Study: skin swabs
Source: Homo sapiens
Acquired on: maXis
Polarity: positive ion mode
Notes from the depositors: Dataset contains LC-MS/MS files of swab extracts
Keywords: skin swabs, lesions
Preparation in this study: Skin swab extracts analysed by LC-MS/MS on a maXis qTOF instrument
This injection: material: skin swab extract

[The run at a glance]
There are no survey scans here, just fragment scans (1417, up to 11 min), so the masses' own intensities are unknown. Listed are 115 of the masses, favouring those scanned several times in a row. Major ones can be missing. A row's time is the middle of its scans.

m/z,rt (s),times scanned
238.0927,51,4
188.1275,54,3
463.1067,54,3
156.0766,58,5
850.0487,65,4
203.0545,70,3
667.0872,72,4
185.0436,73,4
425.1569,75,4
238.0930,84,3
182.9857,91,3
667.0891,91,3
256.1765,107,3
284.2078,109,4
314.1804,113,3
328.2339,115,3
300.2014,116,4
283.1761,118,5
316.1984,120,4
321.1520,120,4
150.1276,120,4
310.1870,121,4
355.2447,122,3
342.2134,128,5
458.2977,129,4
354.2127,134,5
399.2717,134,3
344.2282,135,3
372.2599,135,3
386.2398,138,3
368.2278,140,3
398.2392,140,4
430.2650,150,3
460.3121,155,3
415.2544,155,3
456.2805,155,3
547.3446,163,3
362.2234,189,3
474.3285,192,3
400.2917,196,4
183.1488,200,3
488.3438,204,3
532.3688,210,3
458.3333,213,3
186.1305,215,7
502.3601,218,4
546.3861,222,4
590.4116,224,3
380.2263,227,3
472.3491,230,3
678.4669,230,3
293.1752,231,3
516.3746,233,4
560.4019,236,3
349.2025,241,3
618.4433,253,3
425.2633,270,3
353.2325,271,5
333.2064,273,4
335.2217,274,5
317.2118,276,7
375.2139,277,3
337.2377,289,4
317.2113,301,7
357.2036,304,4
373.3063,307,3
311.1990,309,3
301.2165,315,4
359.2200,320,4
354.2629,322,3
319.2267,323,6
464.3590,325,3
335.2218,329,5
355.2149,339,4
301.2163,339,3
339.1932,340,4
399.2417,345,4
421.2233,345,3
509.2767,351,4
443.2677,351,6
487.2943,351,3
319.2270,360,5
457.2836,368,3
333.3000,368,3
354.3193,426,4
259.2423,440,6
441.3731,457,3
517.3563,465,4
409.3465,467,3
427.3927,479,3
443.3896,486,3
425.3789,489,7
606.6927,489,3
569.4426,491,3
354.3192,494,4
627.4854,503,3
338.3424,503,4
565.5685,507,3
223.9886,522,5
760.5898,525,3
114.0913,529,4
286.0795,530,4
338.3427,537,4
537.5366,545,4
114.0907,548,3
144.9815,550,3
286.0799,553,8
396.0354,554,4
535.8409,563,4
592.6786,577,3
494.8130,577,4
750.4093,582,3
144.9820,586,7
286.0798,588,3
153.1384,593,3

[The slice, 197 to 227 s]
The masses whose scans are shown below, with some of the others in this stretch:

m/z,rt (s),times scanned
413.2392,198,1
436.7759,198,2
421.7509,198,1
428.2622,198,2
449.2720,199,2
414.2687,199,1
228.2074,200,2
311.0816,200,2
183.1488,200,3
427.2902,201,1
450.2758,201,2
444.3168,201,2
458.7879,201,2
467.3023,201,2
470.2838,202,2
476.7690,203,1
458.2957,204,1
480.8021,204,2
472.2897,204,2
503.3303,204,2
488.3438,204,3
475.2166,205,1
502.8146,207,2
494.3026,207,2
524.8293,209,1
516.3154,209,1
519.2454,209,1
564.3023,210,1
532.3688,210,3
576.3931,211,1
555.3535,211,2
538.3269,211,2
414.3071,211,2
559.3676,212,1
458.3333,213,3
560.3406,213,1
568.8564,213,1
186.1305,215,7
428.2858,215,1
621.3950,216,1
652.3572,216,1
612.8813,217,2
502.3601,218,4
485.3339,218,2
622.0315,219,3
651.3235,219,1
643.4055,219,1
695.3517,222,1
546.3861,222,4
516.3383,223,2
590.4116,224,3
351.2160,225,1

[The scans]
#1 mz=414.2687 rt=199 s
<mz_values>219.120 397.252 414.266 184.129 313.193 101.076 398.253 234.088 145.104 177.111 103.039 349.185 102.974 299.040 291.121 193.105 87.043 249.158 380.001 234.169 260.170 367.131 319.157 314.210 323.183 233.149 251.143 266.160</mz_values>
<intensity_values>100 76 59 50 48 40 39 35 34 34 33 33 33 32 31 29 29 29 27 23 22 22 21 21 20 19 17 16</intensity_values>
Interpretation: By mass alone: 103.039 C4H7O3+, 87.043 C4H7O2+. Formula: undetermined. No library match.

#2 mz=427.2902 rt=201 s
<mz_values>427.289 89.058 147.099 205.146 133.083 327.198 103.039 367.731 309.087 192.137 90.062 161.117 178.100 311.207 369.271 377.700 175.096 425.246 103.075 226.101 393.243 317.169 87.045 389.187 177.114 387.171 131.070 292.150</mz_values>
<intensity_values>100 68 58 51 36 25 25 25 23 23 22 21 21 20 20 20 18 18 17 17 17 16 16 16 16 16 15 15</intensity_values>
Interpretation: By mass alone: 89.058 C4H9O2+, 87.045 C4H7O2+. Possible markers: 89.058 (polyethylene glycol unit). Formula: undetermined. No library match.

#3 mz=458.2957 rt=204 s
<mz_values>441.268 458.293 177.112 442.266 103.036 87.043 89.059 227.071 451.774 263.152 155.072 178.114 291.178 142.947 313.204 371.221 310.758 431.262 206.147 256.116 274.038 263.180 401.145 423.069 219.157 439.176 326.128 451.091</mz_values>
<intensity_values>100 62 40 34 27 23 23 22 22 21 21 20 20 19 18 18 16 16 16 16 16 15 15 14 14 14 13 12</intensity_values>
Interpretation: Neutral losses: NH3 to 441.268. By mass alone: 89.059 C4H9O2+, 87.043 C4H7O2+. Possible markers: 89.059 (polyethylene glycol unit). Formula: undetermined. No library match.

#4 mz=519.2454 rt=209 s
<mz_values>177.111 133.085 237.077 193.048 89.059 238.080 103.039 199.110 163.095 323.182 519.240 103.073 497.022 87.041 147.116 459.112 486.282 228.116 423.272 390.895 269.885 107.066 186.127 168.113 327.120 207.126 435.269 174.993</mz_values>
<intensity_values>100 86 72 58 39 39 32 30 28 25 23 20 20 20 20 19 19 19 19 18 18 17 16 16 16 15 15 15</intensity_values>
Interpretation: Ion formula probably C24H39O12+. Another ion of the same compound would help confirm this.
Assigned peaks: 89.059 = C4H9O2+ | 103.039 = C4H7O3+ | 133.085 = C6H13O3+ | 147.116 = C11H15+ | 163.095 = C7H15O4+ | 177.111 = C8H17O4+ | 193.048 = C10H9O4+ | 199.110 = C14H15O+ | 237.077 = C12H13O5+ | 323.182 = C18H27O5+ | 519.240 = C24H39O12+ (precursor)

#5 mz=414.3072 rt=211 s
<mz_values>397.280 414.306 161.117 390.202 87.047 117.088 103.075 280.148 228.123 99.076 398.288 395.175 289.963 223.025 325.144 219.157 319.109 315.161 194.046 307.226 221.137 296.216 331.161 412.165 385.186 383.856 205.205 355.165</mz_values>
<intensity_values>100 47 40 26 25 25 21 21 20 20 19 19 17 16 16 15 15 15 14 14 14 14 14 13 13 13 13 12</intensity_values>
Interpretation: Neutral losses: NH3 to 397.280. Formula: undetermined. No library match.

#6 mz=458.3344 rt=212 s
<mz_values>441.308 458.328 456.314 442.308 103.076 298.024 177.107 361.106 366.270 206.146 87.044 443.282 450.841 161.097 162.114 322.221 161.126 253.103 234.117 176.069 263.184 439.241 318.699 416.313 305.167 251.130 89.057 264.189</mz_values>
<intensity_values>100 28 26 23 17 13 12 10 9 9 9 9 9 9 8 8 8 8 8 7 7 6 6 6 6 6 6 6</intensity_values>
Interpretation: Neutral losses: NH3 to 441.308. By mass alone: 87.044 C4H7O2+. Ranked ion formulas (unconfirmed): C25H45N3NaO3+ 0.13. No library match.

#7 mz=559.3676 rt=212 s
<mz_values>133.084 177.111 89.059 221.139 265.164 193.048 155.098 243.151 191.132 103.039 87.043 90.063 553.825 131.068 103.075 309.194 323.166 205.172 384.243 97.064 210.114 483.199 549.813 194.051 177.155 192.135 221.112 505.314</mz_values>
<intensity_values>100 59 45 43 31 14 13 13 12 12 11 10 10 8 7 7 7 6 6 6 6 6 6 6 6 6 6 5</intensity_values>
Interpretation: Ion formula probably C26H55O12+.
Assigned peaks: 87.043 = C4H7O2+ | 89.059 = C4H9O2+ | 97.064 = C6H9O+ | 103.039 = C4H7O3+ | 103.075 = C5H11O2+ | 133.084 = C6H13O3+ | 177.111 = C8H17O4+ | 193.048 = C10H9O4+ | 221.139 = C10H21O5+ | 265.164 = C12H25O6+ | 309.194 = C14H29O7+
Ranked candidates for C26H54O12 [M+H]+: 0.29 CCCCOCCOCCOCCOCCOCCOCCOCCOCCOCCOCCOCCO | 0.71 other

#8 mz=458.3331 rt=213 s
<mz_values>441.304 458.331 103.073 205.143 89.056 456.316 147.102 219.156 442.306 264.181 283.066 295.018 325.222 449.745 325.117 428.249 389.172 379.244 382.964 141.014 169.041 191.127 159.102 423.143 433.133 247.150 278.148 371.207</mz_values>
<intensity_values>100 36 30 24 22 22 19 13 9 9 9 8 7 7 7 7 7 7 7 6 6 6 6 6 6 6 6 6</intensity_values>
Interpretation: Neutral losses: NH3 to 441.304. Ranked ion formulas (unconfirmed): C25H45N3NaO3+ 0.13. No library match.

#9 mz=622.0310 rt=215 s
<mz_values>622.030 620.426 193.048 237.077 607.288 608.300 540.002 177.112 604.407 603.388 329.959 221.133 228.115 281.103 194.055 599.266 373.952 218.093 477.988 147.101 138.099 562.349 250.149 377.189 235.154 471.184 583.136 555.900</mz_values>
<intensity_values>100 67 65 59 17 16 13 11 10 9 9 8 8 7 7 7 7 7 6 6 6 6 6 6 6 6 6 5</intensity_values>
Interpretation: Formula: undetermined. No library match.

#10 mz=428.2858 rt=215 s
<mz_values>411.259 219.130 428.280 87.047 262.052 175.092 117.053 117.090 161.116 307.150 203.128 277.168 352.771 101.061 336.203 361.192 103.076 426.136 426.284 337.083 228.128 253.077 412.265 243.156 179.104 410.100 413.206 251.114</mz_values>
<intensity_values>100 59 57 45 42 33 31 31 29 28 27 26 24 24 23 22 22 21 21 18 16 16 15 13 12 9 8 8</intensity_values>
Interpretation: Neutral losses: NH3 to 411.259. By mass alone: 117.053 C5H9O3+, 101.061 C5H9O2+. Formula: undetermined. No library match.

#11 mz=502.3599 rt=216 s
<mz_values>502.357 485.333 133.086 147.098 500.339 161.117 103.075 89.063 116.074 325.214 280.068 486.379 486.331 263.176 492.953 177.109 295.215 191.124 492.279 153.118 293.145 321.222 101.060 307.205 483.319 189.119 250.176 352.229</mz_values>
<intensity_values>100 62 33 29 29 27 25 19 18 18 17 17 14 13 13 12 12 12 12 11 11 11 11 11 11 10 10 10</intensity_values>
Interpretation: Ion formula probably C23H52NO10+. The call may need more than this one scan.

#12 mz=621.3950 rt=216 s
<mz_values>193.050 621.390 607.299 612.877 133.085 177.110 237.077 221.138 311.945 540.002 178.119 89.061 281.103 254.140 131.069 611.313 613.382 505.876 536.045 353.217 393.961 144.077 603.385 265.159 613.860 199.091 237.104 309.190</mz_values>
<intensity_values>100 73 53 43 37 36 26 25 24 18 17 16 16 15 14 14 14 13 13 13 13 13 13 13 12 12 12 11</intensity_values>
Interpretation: Neutral losses: H2O to 603.385. By mass alone: 89.061 C4H9O2+. Possible markers: 89.061 (polyethylene glycol unit). Formula: undetermined. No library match.

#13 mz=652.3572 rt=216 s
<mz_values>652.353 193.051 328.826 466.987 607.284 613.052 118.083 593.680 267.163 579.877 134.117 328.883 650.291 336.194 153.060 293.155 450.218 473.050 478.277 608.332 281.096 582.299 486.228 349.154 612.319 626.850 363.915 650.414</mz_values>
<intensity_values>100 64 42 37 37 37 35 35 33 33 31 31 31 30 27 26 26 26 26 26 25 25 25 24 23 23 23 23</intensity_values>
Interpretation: By mass alone: 134.117 C6H16NO2+. Formula: undetermined. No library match.

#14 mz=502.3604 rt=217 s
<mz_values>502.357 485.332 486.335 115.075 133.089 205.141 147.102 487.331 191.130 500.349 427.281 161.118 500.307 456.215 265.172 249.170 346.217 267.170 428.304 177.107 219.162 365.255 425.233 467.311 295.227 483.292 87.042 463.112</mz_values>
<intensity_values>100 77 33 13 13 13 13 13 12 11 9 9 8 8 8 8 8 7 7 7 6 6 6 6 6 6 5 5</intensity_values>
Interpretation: Neutral losses: NH3 to 485.332. By mass alone: 87.042 C4H7O2+. Ranked ion formulas (unconfirmed): C29H48N3O4+ 0.44. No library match.

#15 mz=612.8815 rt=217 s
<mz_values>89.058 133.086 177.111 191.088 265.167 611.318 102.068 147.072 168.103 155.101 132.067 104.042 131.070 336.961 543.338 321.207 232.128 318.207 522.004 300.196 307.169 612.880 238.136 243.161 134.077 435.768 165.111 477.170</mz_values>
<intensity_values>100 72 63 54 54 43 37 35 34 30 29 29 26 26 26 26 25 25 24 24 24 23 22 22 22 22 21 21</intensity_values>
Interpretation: By mass alone: 89.058 C4H9O2+. Possible markers: 89.058 (polyethylene glycol unit). Formula: undetermined. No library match.

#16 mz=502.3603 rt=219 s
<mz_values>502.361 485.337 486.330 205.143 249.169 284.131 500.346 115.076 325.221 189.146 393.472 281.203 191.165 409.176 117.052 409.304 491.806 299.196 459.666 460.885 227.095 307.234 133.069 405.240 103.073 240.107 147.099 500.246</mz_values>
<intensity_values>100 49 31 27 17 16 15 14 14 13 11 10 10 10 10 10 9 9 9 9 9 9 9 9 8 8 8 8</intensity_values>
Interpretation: Neutral losses: NH3 to 485.337. Ranked ion formulas (unconfirmed): C29H48N3O4+ 0.44. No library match.

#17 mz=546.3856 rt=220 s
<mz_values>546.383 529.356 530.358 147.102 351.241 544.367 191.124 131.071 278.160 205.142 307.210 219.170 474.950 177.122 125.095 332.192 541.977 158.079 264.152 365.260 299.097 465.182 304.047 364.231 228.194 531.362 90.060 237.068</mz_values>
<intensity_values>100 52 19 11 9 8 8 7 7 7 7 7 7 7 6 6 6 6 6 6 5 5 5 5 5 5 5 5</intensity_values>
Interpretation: Neutral losses: NH3 to 529.356. Ranked ion formulas (unconfirmed): C29H53N3NaO5+ 0.16. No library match.

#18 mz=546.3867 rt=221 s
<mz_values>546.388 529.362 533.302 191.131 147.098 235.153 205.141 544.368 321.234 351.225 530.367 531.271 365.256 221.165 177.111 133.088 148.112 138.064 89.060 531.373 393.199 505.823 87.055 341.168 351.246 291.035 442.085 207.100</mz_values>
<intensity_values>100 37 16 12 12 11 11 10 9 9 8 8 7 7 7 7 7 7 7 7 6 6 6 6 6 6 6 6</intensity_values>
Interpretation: Neutral losses: NH3 to 529.362. By mass alone: 89.060 C4H9O2+, 87.055 C3H7N2O+. Possible markers: 89.060 (polyethylene glycol unit). Formula: undetermined. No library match.

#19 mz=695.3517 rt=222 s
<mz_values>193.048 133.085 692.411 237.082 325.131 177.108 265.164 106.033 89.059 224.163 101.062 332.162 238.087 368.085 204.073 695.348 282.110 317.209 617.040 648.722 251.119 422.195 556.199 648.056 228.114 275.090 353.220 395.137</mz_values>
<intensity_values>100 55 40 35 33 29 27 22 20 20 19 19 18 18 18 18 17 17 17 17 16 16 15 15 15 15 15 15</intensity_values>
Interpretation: Ion formula probably C32H55O16+. Another ion of the same compound would help confirm this.
Assigned peaks: 89.059 = C4H9O2+ | 133.085 = C6H13O3+ | 193.048 = C10H9O4+ | 265.164 = C12H25O6+ | 275.090 = C15H15O5+ | 317.209 = C20H29O3+ | 325.131 = C16H21O7+ | 353.220 = C16H33O8+ | 395.137 = C12H27O14+ | 695.348 = C32H55O16+ (precursor)

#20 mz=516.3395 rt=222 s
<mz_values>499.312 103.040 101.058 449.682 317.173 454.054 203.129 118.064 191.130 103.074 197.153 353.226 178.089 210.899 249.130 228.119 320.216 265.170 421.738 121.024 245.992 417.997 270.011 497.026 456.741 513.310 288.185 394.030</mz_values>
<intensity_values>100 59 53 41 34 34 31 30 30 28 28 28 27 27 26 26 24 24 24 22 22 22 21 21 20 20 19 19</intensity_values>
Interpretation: Neutral losses: NH3 to 499.312. Formula: undetermined. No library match.

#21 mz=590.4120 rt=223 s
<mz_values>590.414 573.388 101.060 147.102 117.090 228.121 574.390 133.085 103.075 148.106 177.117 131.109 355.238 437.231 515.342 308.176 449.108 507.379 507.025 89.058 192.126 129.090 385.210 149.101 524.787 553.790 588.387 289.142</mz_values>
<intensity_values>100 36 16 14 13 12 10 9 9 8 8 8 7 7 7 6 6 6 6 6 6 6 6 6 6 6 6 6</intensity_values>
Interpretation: Neutral losses: NH3 to 573.388. By mass alone: 148.106 C5H14N3O2+, 89.058 C4H9O2+. Possible markers: 89.058 (polyethylene glycol unit). Formula: undetermined. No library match.

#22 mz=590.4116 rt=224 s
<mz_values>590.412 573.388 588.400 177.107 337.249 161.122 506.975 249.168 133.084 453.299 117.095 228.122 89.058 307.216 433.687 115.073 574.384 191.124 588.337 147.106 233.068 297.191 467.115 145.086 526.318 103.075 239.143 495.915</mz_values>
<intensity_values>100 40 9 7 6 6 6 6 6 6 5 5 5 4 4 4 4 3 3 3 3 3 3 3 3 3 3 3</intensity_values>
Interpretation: Neutral losses: NH3 to 573.388. By mass alone: 89.058 C4H9O2+. Formula: undetermined. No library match.

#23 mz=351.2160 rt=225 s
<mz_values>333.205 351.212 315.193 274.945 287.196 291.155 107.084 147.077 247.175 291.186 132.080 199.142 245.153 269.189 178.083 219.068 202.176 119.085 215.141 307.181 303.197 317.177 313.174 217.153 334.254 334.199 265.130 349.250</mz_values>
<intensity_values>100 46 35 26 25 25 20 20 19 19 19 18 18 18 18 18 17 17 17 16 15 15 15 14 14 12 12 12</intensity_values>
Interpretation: The ion is C20H31O5+.

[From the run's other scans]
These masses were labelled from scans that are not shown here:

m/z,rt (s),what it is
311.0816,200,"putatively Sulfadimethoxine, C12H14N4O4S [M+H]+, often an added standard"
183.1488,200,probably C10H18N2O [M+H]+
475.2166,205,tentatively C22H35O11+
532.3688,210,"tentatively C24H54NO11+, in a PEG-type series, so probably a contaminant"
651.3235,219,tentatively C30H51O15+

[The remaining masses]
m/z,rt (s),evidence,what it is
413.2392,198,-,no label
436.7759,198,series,"probably a PEG-type polymer or detergent, one of a series with steps of C2H4O"
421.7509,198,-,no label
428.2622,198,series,"probably a PEG-type polymer or detergent, one of a series with steps of C2H4O"
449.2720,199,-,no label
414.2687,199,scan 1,no label
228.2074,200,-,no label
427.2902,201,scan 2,no label
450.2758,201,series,"probably a PEG-type polymer or detergent, one of a series with steps of C2H4O"
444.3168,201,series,"probably a PEG-type polymer or detergent, one of a series with steps of C2H4O"
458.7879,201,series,"probably a PEG-type polymer or detergent, one of a series with steps of C2H4O"
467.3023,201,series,"probably a PEG-type polymer or detergent, one of a series with steps of C2H4O"
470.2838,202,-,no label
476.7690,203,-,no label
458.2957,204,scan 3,no label
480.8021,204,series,"probably a PEG-type polymer or detergent, one of a series with steps of C2H4O"
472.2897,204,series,"probably a PEG-type polymer or detergent, one of a series with steps of C2H4O"
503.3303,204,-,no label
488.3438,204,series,"probably a PEG-type polymer or detergent, one of a series with steps of C2H4O"
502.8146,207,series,"probably a PEG-type polymer or detergent, one of a series with steps of C2H4O"
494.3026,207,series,"probably a PEG-type polymer or detergent, one of a series with steps of C2H4O"
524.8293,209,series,"probably a PEG-type polymer or detergent, one of a series with steps of C2H4O"
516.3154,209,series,"probably a PEG-type polymer or detergent, one of a series with steps of C2H4O"
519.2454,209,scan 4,tentatively C24H39O12+
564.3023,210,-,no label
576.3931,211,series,"probably a PEG-type polymer or detergent, one of a series with steps of C2H4O"
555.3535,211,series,"probably a PEG-type polymer or detergent, one of a series with steps of C2H4O"
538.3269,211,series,"probably a PEG-type polymer or detergent, one of a series with steps of C2H4O"
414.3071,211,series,"probably a PEG-type polymer or detergent, one of a series with steps of C2H4O"
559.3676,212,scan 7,tentatively C26H55O12+
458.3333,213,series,"probably a PEG-type polymer or detergent, one of a series with steps of C2H4O"
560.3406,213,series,"probably a PEG-type polymer or detergent, one of a series with steps of C2H4O"
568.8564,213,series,"probably a PEG-type polymer or detergent, one of a series with steps of C2H4O"
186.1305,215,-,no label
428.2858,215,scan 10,no label
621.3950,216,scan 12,no label
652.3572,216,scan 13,no label
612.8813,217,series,"probably a PEG-type polymer or detergent, one of a series with steps of C2H4O"
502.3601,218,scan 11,"tentatively C23H52NO10+, in a PEG-type series, so probably a contaminant"
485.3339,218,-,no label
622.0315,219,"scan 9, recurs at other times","no label (perhaps background, or a peak's tail)"
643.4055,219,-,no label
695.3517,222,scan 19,tentatively C32H55O16+
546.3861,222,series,"probably a PEG-type polymer or detergent, one of a series with steps of C2H4O"
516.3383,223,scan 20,no label
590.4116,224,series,"probably a PEG-type polymer or detergent, one of a series with steps of C2H4O"
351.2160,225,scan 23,probably C20H31O5+